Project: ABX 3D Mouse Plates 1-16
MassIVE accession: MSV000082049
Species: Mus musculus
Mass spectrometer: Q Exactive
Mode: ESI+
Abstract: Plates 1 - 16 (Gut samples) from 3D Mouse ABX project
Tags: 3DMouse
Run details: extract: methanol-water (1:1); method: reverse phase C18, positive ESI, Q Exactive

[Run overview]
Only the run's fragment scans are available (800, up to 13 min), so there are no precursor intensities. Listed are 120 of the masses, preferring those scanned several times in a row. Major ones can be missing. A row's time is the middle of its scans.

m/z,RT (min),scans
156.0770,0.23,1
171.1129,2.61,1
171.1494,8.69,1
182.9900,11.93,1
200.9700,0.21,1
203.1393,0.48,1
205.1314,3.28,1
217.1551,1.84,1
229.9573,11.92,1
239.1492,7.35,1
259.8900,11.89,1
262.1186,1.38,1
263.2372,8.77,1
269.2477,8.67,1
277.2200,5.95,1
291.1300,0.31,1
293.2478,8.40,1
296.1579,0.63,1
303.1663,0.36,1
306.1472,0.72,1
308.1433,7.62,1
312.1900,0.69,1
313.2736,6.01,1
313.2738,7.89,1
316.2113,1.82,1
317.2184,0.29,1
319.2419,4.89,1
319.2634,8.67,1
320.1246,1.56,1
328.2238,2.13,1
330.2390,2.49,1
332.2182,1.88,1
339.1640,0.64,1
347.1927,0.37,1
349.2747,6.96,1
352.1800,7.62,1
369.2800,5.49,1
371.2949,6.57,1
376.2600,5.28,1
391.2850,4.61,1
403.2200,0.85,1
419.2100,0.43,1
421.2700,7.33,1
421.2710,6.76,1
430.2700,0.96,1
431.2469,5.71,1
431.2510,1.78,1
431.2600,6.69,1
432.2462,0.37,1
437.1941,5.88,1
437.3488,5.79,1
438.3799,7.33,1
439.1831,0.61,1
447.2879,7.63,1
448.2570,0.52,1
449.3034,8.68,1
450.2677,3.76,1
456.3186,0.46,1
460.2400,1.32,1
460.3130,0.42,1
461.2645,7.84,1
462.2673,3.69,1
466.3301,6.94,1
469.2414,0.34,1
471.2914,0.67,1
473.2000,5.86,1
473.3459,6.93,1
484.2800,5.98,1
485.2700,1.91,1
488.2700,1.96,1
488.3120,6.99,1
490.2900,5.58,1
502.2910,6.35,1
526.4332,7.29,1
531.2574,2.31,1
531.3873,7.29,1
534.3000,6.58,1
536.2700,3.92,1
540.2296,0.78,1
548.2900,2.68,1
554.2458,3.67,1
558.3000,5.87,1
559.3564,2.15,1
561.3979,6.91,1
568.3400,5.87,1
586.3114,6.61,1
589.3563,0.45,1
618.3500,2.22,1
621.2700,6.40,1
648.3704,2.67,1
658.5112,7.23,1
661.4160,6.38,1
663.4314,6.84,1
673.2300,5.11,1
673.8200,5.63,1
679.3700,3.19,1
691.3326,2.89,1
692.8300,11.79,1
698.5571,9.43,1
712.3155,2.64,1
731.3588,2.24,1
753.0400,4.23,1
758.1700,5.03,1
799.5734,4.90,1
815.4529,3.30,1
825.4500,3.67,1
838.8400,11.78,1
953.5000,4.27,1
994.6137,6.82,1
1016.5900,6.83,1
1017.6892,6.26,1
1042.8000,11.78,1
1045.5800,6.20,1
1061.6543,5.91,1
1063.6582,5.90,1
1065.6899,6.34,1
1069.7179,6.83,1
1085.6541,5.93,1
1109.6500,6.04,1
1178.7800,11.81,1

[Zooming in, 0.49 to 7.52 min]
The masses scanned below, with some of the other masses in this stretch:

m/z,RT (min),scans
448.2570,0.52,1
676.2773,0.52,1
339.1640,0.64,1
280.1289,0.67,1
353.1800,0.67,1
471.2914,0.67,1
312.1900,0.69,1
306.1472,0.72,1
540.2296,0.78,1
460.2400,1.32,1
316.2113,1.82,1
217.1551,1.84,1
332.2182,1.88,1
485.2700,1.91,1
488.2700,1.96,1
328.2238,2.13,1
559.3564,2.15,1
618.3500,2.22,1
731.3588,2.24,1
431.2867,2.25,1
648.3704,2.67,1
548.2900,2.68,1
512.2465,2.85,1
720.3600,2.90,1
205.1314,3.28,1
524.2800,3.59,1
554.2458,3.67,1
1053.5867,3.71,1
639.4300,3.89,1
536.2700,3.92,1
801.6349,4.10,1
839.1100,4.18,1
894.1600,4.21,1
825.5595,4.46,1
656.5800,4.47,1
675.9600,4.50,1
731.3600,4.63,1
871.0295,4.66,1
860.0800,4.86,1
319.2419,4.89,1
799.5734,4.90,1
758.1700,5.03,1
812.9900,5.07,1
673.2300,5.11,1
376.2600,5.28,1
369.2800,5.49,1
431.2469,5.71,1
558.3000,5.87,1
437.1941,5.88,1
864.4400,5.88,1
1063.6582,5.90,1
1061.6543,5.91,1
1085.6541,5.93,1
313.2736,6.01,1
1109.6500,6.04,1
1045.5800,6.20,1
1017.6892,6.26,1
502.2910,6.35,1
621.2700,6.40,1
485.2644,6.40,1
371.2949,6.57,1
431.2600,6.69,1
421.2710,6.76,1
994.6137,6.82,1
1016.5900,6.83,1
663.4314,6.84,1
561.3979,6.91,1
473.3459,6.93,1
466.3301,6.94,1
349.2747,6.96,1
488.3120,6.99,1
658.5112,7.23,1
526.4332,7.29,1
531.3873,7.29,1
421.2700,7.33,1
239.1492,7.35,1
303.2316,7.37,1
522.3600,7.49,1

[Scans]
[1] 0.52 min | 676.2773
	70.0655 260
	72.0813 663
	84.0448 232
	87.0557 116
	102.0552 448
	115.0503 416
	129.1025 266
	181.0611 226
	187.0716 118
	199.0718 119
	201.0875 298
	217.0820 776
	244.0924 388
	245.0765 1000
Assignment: C26H42N7O14+; most likely C26H41N7O14 as [M+H]+. No structure assigned. Confidence 0.99. Likely class: Polypeptides.
Peak assignments:
- 245.0765 C9H13N2O6+
- 244.0924 C9H14N3O5+
- 217.0820 C8H13N2O5+
- 201.0875 C8H13N2O4+
- 199.0718 C8H11N2O4+
- 187.0716 C7H11N2O4+
- 181.0611 C8H9N2O3+
- 129.1025 C6H13N2O+
- 115.0503 C4H7N2O2+
- 102.0552 C4H8NO2+
- 87.0557 C3H7N2O+
- 84.0448 C4H6NO+
- 72.0813 C4H10N+
- 70.0655 C4H8N+
Possible structures for C26H41N7O14 [M+H]+ (probability):
- CC(NC(=O)C(CCC(=O)O)NC(=O)CNC(=O)CNC(=O)C(NC(=O)C(CCC(=O)O)NC(=O)C(N)CC(=O)O)C(C)C)C(=O)O (in silico): 0.15
- none of these: 0.85

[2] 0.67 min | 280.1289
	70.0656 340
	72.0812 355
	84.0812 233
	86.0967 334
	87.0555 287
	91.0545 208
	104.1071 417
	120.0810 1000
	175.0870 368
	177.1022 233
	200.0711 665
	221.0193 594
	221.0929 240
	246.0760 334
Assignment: Tentatively asparaginyl-phenylalanine, NC(=O)CC(N)C(=O)NC(Cc1ccccc1)C(=O)O or a related isomer (C13H17N3O4, [M+H]+). Confidence 0.68. Likely class: Carboxylic acids and derivatives.
Peak assignments:
- 221.0929 C11H13N2O3+ loss of C2H5NO
- 200.0711 C12H10NO2+
- 177.1022 C10H13N2O+ loss of C3H5NO3
- 175.0870 C10H11N2O+ loss of C3H7NO3
- 120.0810 C8H10N+ loss of C5H8N2O4
- 104.1071 C5H14NO+ loss of C8H4N2O3
- 91.0545 C7H7+ loss of C6H11N3O4
- 87.0555 C3H7N2O+ loss of C10H11NO3
- 86.0967 C5H12N+ loss of C8H6N2O4
- 84.0812 C5H10N+ loss of C8H8N2O4
- 72.0812 C4H10N+
- 70.0656 C4H8N+

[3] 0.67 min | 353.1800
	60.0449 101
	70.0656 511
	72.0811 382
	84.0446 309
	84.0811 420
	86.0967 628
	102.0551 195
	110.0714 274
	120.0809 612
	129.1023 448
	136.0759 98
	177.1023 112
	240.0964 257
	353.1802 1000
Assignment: Tentative composition C11H25N6O7+. May be an in-source fragment. Confidence 0.77.
Peak assignments:
- 353.1802 C11H25N6O7+ precursor
- 136.0759 C8H10NO+
- 129.1023 C6H13N2O+
- 120.0809 C8H10N+
- 110.0714 C5H8N3+
- 102.0551 C4H8NO2+
- 86.0967 C5H12N+
- 84.0811 C5H10N+
- 84.0446 C4H6NO+
- 72.0811 C4H10N+
- 70.0656 C4H8N+
- 60.0449 C2H6NO+

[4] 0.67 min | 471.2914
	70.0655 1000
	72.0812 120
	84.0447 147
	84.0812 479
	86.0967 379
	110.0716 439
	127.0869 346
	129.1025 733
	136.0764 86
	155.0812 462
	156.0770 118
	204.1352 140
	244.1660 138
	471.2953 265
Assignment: C21H39N6O6+; most likely C21H38N6O6 as [M+H]+. No structure assigned. Confidence 0.86. Likely class: Polypeptides. This scan alone may not settle the call.
Peak assignments:
- 471.2953 C21H39N6O6+ precursor
- 244.1660 C11H22N3O3+
- 204.1352 C8H18N3O3+
- 156.0770 C6H10N3O2+
- 155.0812 C7H11N2O2+
- 136.0764 C8H10NO+
- 129.1025 C6H13N2O+
- 127.0869 C6H11N2O+
- 110.0716 C5H8N3+
- 86.0967 C5H12N+
- 84.0812 C5H10N+
- 84.0447 C4H6NO+
- 72.0812 C4H10N+
- 70.0655 C4H8N+
Possible structures for C21H38N6O6 [M+H]+ (probability):
- CC(NC(=O)C(N)C(C)C)C(=O)NCC(=O)N1CCCC1C(=O)NC(CCCCN)C(=O)O (in silico): 0.16
- none of these: 0.84

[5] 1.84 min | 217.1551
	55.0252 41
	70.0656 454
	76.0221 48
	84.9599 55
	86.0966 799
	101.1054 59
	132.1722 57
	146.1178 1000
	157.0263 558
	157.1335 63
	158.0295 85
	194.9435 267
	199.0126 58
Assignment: C10H21N2O3+; most likely C10H20N2O3 as [M+H]+. No structure assigned. Confidence 0.89. Likely class: Carboxylic acids and derivatives. This scan alone may not settle the call.
Peak assignments:
- 157.1335 C8H17N2O+ loss of C2H4O2
- 146.1178 C7H16NO2+ loss of C3H5NO
- 86.0966 C5H12N+ loss of C5H9NO3
- 70.0656 C4H8N+ loss of C6H13NO3

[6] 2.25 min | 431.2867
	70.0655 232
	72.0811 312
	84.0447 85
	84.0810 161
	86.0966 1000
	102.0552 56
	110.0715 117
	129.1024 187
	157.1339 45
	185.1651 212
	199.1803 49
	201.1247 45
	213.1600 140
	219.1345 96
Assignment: C20H39N4O6+; most likely C20H38N4O6 as [M+H]+. No structure assigned. Confidence 0.97. Likely class: Polypeptides.
Peak assignments:
- 219.1345 C9H19N2O4+
- 213.1600 C11H21N2O2+
- 201.1247 C9H17N2O3+
- 199.1803 C11H23N2O+
- 185.1651 C10H21N2O+
- 157.1339 C8H17N2O+
- 129.1024 C6H13N2O+
- 110.0715 C5H8N3+
- 102.0552 C4H8NO2+
- 86.0966 C5H12N+
- 84.0810 C5H10N+
- 84.0447 C4H6NO+
- 72.0811 C4H10N+
- 70.0655 C4H8N+

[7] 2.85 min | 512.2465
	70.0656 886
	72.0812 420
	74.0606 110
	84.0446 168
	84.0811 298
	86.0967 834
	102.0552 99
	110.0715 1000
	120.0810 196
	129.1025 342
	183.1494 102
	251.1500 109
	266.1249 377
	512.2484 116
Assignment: Tentative composition C24H35N5NaO6+. This ion alone may not settle the call. Confidence 0.63.
Peak assignments:
- 512.2484 C24H35N5NaO6+ precursor
- 266.1249 C11H16N5O3+
- 183.1494 C10H19N2O+
- 129.1025 C6H13N2O+
- 120.0810 C8H10N+
- 110.0715 C5H8N3+
- 102.0552 C4H8NO2+
- 86.0967 C5H12N+
- 84.0811 C5H10N+
- 84.0446 C4H6NO+
- 74.0606 C3H8NO+
- 72.0812 C4H10N+
- 70.0656 C4H8N+

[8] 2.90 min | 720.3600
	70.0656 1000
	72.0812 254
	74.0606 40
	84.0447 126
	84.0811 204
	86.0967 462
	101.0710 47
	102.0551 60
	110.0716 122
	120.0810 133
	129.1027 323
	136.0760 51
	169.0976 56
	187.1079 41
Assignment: Fragments with one fitting formula: 169.0976 C8H13N2O2+, 136.0760 C8H10NO+, 129.1027 C6H13N2O+, 120.0810 C8H10N+, 110.0716 C5H8N3+, 102.0551 C4H8NO2+, 86.0967 C5H12N+, 84.0811 C5H10N+, 84.0447 C4H6NO+, 72.0812 C4H10N+, 70.0656 C4H8N+. Often a marker: 86.0967 (leucine or isoleucine immonium), 84.0811 (lysine or pipecolate immonium), 70.0656 (proline immonium); isomers are possible.

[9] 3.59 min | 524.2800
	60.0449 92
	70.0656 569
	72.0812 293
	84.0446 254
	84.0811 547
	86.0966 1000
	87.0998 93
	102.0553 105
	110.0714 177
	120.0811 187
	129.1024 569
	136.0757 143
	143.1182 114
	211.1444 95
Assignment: Fragments with one fitting formula: 143.1182 C7H15N2O+, 129.1024 C6H13N2O+, 120.0811 C8H10N+, 110.0714 C5H8N3+, 102.0553 C4H8NO2+, 86.0966 C5H12N+, 84.0811 C5H10N+, 84.0446 C4H6NO+, 72.0812 C4H10N+, 70.0656 C4H8N+, 60.0449 C2H6NO+. Often a marker: 120.0811 (phenylalanine immonium), 110.0714 (histidine immonium), 86.0966 (leucine or isoleucine immonium); isomers are possible. Formula candidates: C26H42N3O6S+, score 0.10.

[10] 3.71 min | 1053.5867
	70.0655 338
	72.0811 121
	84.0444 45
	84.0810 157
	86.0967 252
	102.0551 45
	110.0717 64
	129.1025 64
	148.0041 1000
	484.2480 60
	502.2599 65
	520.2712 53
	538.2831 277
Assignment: Fragments with one fitting formula: 129.1025 C6H13N2O+, 86.0967 C5H12N+, 84.0810 C5H10N+, 72.0811 C4H10N+, 70.0655 C4H8N+. Often a marker: 86.0967 (leucine or isoleucine immonium), 84.0810 (lysine or pipecolate immonium), 70.0655 (proline immonium); isomers are possible.

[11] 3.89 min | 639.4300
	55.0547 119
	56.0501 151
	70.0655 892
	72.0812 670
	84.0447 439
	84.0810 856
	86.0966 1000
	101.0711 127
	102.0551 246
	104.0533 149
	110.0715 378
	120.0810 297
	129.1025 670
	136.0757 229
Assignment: Fragments with one fitting formula: 129.1025 C6H13N2O+, 120.0810 C8H10N+, 110.0715 C5H8N3+, 102.0551 C4H8NO2+, 101.0711 C4H9N2O+, 86.0966 C5H12N+, 84.0810 C5H10N+, 84.0447 C4H6NO+, 72.0812 C4H10N+, 70.0655 C4H8N+, 56.0501 C3H6N+, 55.0547 C4H7+. Often a marker: 120.0810 (phenylalanine immonium), 110.0715 (histidine immonium), 86.0966 (leucine or isoleucine immonium); isomers are possible.

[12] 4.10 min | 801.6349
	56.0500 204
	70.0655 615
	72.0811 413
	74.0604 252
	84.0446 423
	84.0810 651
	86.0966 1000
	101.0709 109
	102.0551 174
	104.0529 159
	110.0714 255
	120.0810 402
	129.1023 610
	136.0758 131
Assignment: Fragments with one fitting formula: 136.0758 C8H10NO+, 129.1023 C6H13N2O+, 120.0810 C8H10N+, 110.0714 C5H8N3+, 102.0551 C4H8NO2+, 101.0709 C4H9N2O+, 86.0966 C5H12N+, 84.0810 C5H10N+, 84.0446 C4H6NO+, 74.0604 C3H8NO+, 72.0811 C4H10N+, 70.0655 C4H8N+, 56.0500 C3H6N+. Often a marker: 120.0810 (phenylalanine immonium), 110.0714 (histidine immonium), 86.0966 (leucine or isoleucine immonium); isomers are possible.

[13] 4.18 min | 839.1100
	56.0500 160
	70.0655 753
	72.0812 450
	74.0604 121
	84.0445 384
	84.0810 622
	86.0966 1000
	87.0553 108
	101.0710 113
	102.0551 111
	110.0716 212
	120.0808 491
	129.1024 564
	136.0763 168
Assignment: Fragments with one fitting formula: 136.0763 C8H10NO+, 129.1024 C6H13N2O+, 120.0808 C8H10N+, 110.0716 C5H8N3+, 102.0551 C4H8NO2+, 101.0710 C4H9N2O+, 87.0553 C3H7N2O+, 86.0966 C5H12N+, 84.0810 C5H10N+, 84.0445 C4H6NO+, 74.0604 C3H8NO+, 72.0812 C4H10N+, 70.0655 C4H8N+, 56.0500 C3H6N+. Often a marker: 136.0763 (tyrosine immonium), 120.0808 (phenylalanine immonium), 110.0716 (histidine immonium); isomers are possible.

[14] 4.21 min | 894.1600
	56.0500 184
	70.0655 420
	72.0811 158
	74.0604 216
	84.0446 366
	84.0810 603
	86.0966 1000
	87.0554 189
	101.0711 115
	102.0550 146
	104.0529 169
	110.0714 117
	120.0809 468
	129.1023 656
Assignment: Fragments with one fitting formula: 129.1023 C6H13N2O+, 120.0809 C8H10N+, 110.0714 C5H8N3+, 102.0550 C4H8NO2+, 101.0711 C4H9N2O+, 87.0554 C3H7N2O+, 86.0966 C5H12N+, 84.0810 C5H10N+, 84.0446 C4H6NO+, 74.0604 C3H8NO+, 72.0811 C4H10N+, 70.0655 C4H8N+, 56.0500 C3H6N+. Often a marker: 120.0809 (phenylalanine immonium), 86.0966 (leucine or isoleucine immonium), 84.0810 (lysine or pipecolate immonium); isomers are possible.

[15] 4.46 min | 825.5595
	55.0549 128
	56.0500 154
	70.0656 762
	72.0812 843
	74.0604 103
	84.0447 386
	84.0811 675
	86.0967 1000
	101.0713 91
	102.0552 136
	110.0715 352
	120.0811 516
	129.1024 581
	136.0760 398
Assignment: Fragments with one fitting formula: 136.0760 C8H10NO+, 129.1024 C6H13N2O+, 120.0811 C8H10N+, 110.0715 C5H8N3+, 102.0552 C4H8NO2+, 101.0713 C4H9N2O+, 86.0967 C5H12N+, 84.0811 C5H10N+, 84.0447 C4H6NO+, 74.0604 C3H8NO+, 72.0812 C4H10N+, 70.0656 C4H8N+, 56.0500 C3H6N+, 55.0549 C4H7+. Often a marker: 136.0760 (tyrosine immonium), 120.0811 (phenylalanine immonium), 110.0715 (histidine immonium); isomers are possible.

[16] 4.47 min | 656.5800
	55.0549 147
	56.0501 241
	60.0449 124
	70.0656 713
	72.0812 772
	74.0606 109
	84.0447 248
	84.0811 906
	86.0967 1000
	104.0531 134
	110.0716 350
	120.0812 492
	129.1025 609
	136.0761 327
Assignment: Fragments with one fitting formula: 136.0761 C8H10NO+, 129.1025 C6H13N2O+, 120.0812 C8H10N+, 110.0716 C5H8N3+, 86.0967 C5H12N+, 84.0811 C5H10N+, 84.0447 C4H6NO+, 74.0606 C3H8NO+, 72.0812 C4H10N+, 70.0656 C4H8N+, 60.0449 C2H6NO+, 56.0501 C3H6N+, 55.0549 C4H7+. Often a marker: 136.0761 (tyrosine immonium), 120.0812 (phenylalanine immonium), 110.0716 (histidine immonium); isomers are possible. Formula candidates: C39H78NO6+, score 0.24.

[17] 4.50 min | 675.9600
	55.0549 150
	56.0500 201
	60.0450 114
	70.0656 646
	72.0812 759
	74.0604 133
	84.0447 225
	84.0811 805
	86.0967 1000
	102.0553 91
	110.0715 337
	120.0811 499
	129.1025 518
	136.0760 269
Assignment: Fragments with one fitting formula: 136.0760 C8H10NO+, 129.1025 C6H13N2O+, 120.0811 C8H10N+, 110.0715 C5H8N3+, 102.0553 C4H8NO2+, 86.0967 C5H12N+, 84.0811 C5H10N+, 84.0447 C4H6NO+, 74.0604 C3H8NO+, 72.0812 C4H10N+, 70.0656 C4H8N+, 60.0450 C2H6NO+, 56.0500 C3H6N+, 55.0549 C4H7+. Often a marker: 136.0760 (tyrosine immonium), 120.0811 (phenylalanine immonium), 110.0715 (histidine immonium); isomers are possible.

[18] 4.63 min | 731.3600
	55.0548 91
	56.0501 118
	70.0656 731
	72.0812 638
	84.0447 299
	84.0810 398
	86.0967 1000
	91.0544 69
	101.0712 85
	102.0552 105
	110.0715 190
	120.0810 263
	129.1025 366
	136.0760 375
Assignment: Fragments with one fitting formula: 136.0760 C8H10NO+, 129.1025 C6H13N2O+, 120.0810 C8H10N+, 110.0715 C5H8N3+, 102.0552 C4H8NO2+, 101.0712 C4H9N2O+, 91.0544 C7H7+, 86.0967 C5H12N+, 84.0810 C5H10N+, 84.0447 C4H6NO+, 72.0812 C4H10N+, 70.0656 C4H8N+, 56.0501 C3H6N+, 55.0548 C4H7+. Often a marker: 136.0760 (tyrosine immonium), 120.0810 (phenylalanine immonium), 110.0715 (histidine immonium); isomers are possible.

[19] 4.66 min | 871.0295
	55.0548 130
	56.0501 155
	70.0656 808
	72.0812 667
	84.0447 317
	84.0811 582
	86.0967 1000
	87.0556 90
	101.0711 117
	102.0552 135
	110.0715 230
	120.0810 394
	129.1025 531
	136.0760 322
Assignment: Fragments with one fitting formula: 136.0760 C8H10NO+, 129.1025 C6H13N2O+, 120.0810 C8H10N+, 110.0715 C5H8N3+, 102.0552 C4H8NO2+, 101.0711 C4H9N2O+, 87.0556 C3H7N2O+, 86.0967 C5H12N+, 84.0811 C5H10N+, 84.0447 C4H6NO+, 72.0812 C4H10N+, 70.0656 C4H8N+, 56.0501 C3H6N+, 55.0548 C4H7+. Often a marker: 136.0760 (tyrosine immonium), 120.0810 (phenylalanine immonium), 110.0715 (histidine immonium); isomers are possible.

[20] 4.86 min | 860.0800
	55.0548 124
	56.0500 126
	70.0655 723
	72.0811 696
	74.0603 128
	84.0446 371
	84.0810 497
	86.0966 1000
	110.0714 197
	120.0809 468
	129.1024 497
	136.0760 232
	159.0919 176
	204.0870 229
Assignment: Fragments with one fitting formula: 159.0919 C10H11N2+, 136.0760 C8H10NO+, 129.1024 C6H13N2O+, 120.0809 C8H10N+, 110.0714 C5H8N3+, 86.0966 C5H12N+, 84.0810 C5H10N+, 84.0446 C4H6NO+, 74.0603 C3H8NO+, 72.0811 C4H10N+, 70.0655 C4H8N+, 56.0500 C3H6N+, 55.0548 C4H7+. Often a marker: 159.0919 (tryptophan immonium), 136.0760 (tyrosine immonium), 120.0809 (phenylalanine immonium); isomers are possible.

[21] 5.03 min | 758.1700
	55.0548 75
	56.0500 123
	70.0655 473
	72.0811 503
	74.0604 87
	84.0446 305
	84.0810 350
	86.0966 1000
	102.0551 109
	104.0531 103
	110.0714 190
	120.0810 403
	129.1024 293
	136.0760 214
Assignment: Formula only (level 4): C23H40N3O21PS, [M+H]+.
Peak assignments:
- 136.0760 C8H10NO+
- 129.1024 C6H13N2O+
- 120.0810 C8H10N+
- 110.0714 C5H8N3+
- 104.0531 C4H10NS+
- 102.0551 C4H8NO2+
- 86.0966 C5H12N+
- 84.0810 C5H10N+
- 84.0446 C4H6NO+
- 74.0604 C3H8NO+
- 72.0811 C4H10N+
- 70.0655 C4H8N+
- 56.0500 C3H6N+
- 55.0548 C4H7+

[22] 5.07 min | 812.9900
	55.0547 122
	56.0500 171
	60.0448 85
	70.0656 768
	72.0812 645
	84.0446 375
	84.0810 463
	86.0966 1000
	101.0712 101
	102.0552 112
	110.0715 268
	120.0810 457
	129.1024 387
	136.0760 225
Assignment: Fragments with one fitting formula: 136.0760 C8H10NO+, 129.1024 C6H13N2O+, 120.0810 C8H10N+, 110.0715 C5H8N3+, 102.0552 C4H8NO2+, 101.0712 C4H9N2O+, 86.0966 C5H12N+, 84.0810 C5H10N+, 84.0446 C4H6NO+, 72.0812 C4H10N+, 70.0656 C4H8N+, 60.0448 C2H6NO+, 56.0500 C3H6N+, 55.0547 C4H7+. Often a marker: 136.0760 (tyrosine immonium), 120.0810 (phenylalanine immonium), 110.0715 (histidine immonium); isomers are possible.

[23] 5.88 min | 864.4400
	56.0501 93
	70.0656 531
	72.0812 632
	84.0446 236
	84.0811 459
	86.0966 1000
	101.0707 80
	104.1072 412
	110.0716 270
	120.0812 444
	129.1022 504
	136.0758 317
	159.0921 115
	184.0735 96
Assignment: Fragments with one fitting formula: 159.0921 C10H11N2+, 136.0758 C8H10NO+, 120.0812 C8H10N+, 110.0716 C5H8N3+, 104.1072 C5H14NO+, 101.0707 C4H9N2O+, 86.0966 C5H12N+, 84.0811 C5H10N+, 84.0446 C4H6NO+, 72.0812 C4H10N+, 70.0656 C4H8N+, 56.0501 C3H6N+. Often a marker: 136.0758 (tyrosine immonium), 120.0812 (phenylalanine immonium), 110.0716 (histidine immonium); isomers are possible.

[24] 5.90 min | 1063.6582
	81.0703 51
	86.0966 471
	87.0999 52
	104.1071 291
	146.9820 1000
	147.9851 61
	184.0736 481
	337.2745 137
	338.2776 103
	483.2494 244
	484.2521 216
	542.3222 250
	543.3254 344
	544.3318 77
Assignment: Tentative composition C52H100N2NaO14P2+. What was isolated is the M+2 isotope of that ion. Confidence 0.73.

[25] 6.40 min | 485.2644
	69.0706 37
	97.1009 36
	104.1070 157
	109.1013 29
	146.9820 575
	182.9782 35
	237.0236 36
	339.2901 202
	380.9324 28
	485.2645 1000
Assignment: Ion formula C23H43NaO7P+; adduct and structure open. This ion alone may not settle the call. Confidence 0.92.
Peak assignments:
- 485.2645 C23H43NaO7P+ precursor
- 339.2901 C21H39O3+ loss of C2H4NaO4P
- 146.9820 C2H5NaO4P+
- 109.1013 C8H13+
- 97.1009 C7H13+
- 69.0706 C5H9+

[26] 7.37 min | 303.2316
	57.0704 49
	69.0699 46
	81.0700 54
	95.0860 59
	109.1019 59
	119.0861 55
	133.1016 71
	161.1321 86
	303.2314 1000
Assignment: C20H31O2+; most likely C20H30O2 as [M+H]+. No structure assigned. Confidence 0.79. Likely class: Prenol lipids.
Peak assignments:
- 303.2314 C20H31O2+ precursor
- 161.1321 C12H17+ loss of C8H14O2
- 133.1016 C10H13+ loss of C10H18O2
- 119.0861 C9H11+ loss of C11H20O2
- 109.1019 C8H13+ loss of C12H18O2
- 95.0860 C7H11+
- 81.0700 C6H9+
- 69.0699 C5H9+
- 57.0704 C4H9+

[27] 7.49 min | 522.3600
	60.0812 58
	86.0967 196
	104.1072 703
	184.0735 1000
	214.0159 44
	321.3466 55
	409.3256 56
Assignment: Fragments with one fitting formula: 104.1072 C5H14NO+, 86.0967 C5H12N+, 60.0812 C3H10N+. Often a marker: 104.1072 (choline); isomers are possible.

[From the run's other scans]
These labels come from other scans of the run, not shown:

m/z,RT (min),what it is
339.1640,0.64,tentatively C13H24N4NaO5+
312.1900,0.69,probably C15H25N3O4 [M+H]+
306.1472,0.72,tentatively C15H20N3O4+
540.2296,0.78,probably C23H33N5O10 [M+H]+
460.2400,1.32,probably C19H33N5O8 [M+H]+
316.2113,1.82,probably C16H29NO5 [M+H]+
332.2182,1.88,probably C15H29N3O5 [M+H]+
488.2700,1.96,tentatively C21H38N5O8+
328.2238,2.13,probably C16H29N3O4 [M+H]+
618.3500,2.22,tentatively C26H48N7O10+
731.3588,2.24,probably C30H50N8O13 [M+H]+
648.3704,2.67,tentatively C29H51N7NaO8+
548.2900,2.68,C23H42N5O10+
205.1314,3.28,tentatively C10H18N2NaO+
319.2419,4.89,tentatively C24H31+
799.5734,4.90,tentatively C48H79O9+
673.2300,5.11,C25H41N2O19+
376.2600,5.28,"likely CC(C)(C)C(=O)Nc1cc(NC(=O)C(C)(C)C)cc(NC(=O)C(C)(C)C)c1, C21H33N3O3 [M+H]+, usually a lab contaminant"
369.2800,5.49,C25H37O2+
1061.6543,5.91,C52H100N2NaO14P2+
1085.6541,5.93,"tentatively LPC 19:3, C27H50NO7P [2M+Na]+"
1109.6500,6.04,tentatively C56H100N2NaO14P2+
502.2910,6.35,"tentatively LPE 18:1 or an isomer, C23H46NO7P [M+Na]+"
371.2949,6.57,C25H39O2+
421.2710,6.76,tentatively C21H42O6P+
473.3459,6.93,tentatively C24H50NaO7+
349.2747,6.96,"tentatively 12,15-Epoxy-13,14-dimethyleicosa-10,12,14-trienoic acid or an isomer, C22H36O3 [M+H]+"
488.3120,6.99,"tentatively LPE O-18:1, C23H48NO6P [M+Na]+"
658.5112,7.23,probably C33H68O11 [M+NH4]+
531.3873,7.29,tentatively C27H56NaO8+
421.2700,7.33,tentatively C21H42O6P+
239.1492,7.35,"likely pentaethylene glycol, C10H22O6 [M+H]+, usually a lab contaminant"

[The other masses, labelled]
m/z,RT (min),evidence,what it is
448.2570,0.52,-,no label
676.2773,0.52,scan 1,probably C26H41N7O14 [M+H]+
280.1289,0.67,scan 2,"tentatively asparaginyl-phenylalanine or an isomer, C13H17N3O4 [M+H]+"
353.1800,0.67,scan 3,tentatively C11H25N6O7+
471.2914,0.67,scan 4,probably C21H38N6O6 [M+H]+
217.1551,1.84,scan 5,probably C10H20N2O3 [M+H]+
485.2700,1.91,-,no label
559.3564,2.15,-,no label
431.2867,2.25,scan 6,probably C20H38N4O6 [M+H]+
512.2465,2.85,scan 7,tentatively C24H35N5NaO6+
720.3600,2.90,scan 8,no label
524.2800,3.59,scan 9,no label
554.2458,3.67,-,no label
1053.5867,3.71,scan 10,no label
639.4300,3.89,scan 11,no label
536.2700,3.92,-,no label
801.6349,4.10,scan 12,no label
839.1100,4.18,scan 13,no label
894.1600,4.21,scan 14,no label
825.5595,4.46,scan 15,no label
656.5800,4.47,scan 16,no label
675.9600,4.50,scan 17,no label
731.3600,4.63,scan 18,no label
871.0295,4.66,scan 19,no label
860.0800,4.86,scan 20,no label
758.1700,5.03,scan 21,probably C23H40N3O21PS [M+H]+
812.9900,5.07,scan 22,no label
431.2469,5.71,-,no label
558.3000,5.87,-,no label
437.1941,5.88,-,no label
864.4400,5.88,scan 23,no label
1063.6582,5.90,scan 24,perhaps an isotope peak of C52H100N2NaO14P2+
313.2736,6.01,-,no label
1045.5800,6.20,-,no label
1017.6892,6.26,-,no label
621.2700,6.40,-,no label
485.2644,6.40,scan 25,probably C23H43NaO7P+
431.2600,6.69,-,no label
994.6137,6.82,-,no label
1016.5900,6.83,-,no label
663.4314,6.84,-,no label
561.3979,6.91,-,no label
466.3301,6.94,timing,probably [M+H]+ of the molecule that gives 488.3120 (tentatively LPE O-18:1)
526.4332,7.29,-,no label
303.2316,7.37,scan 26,probably C20H30O2 [M+H]+
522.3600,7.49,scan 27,no label

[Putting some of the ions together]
- At 6.99 min, 2 masses probably come from one molecule, tentatively LPE O-18:1 (C23H48NO6P): 488.3120 [M+Na]+ and 466.3301 [M+H]+.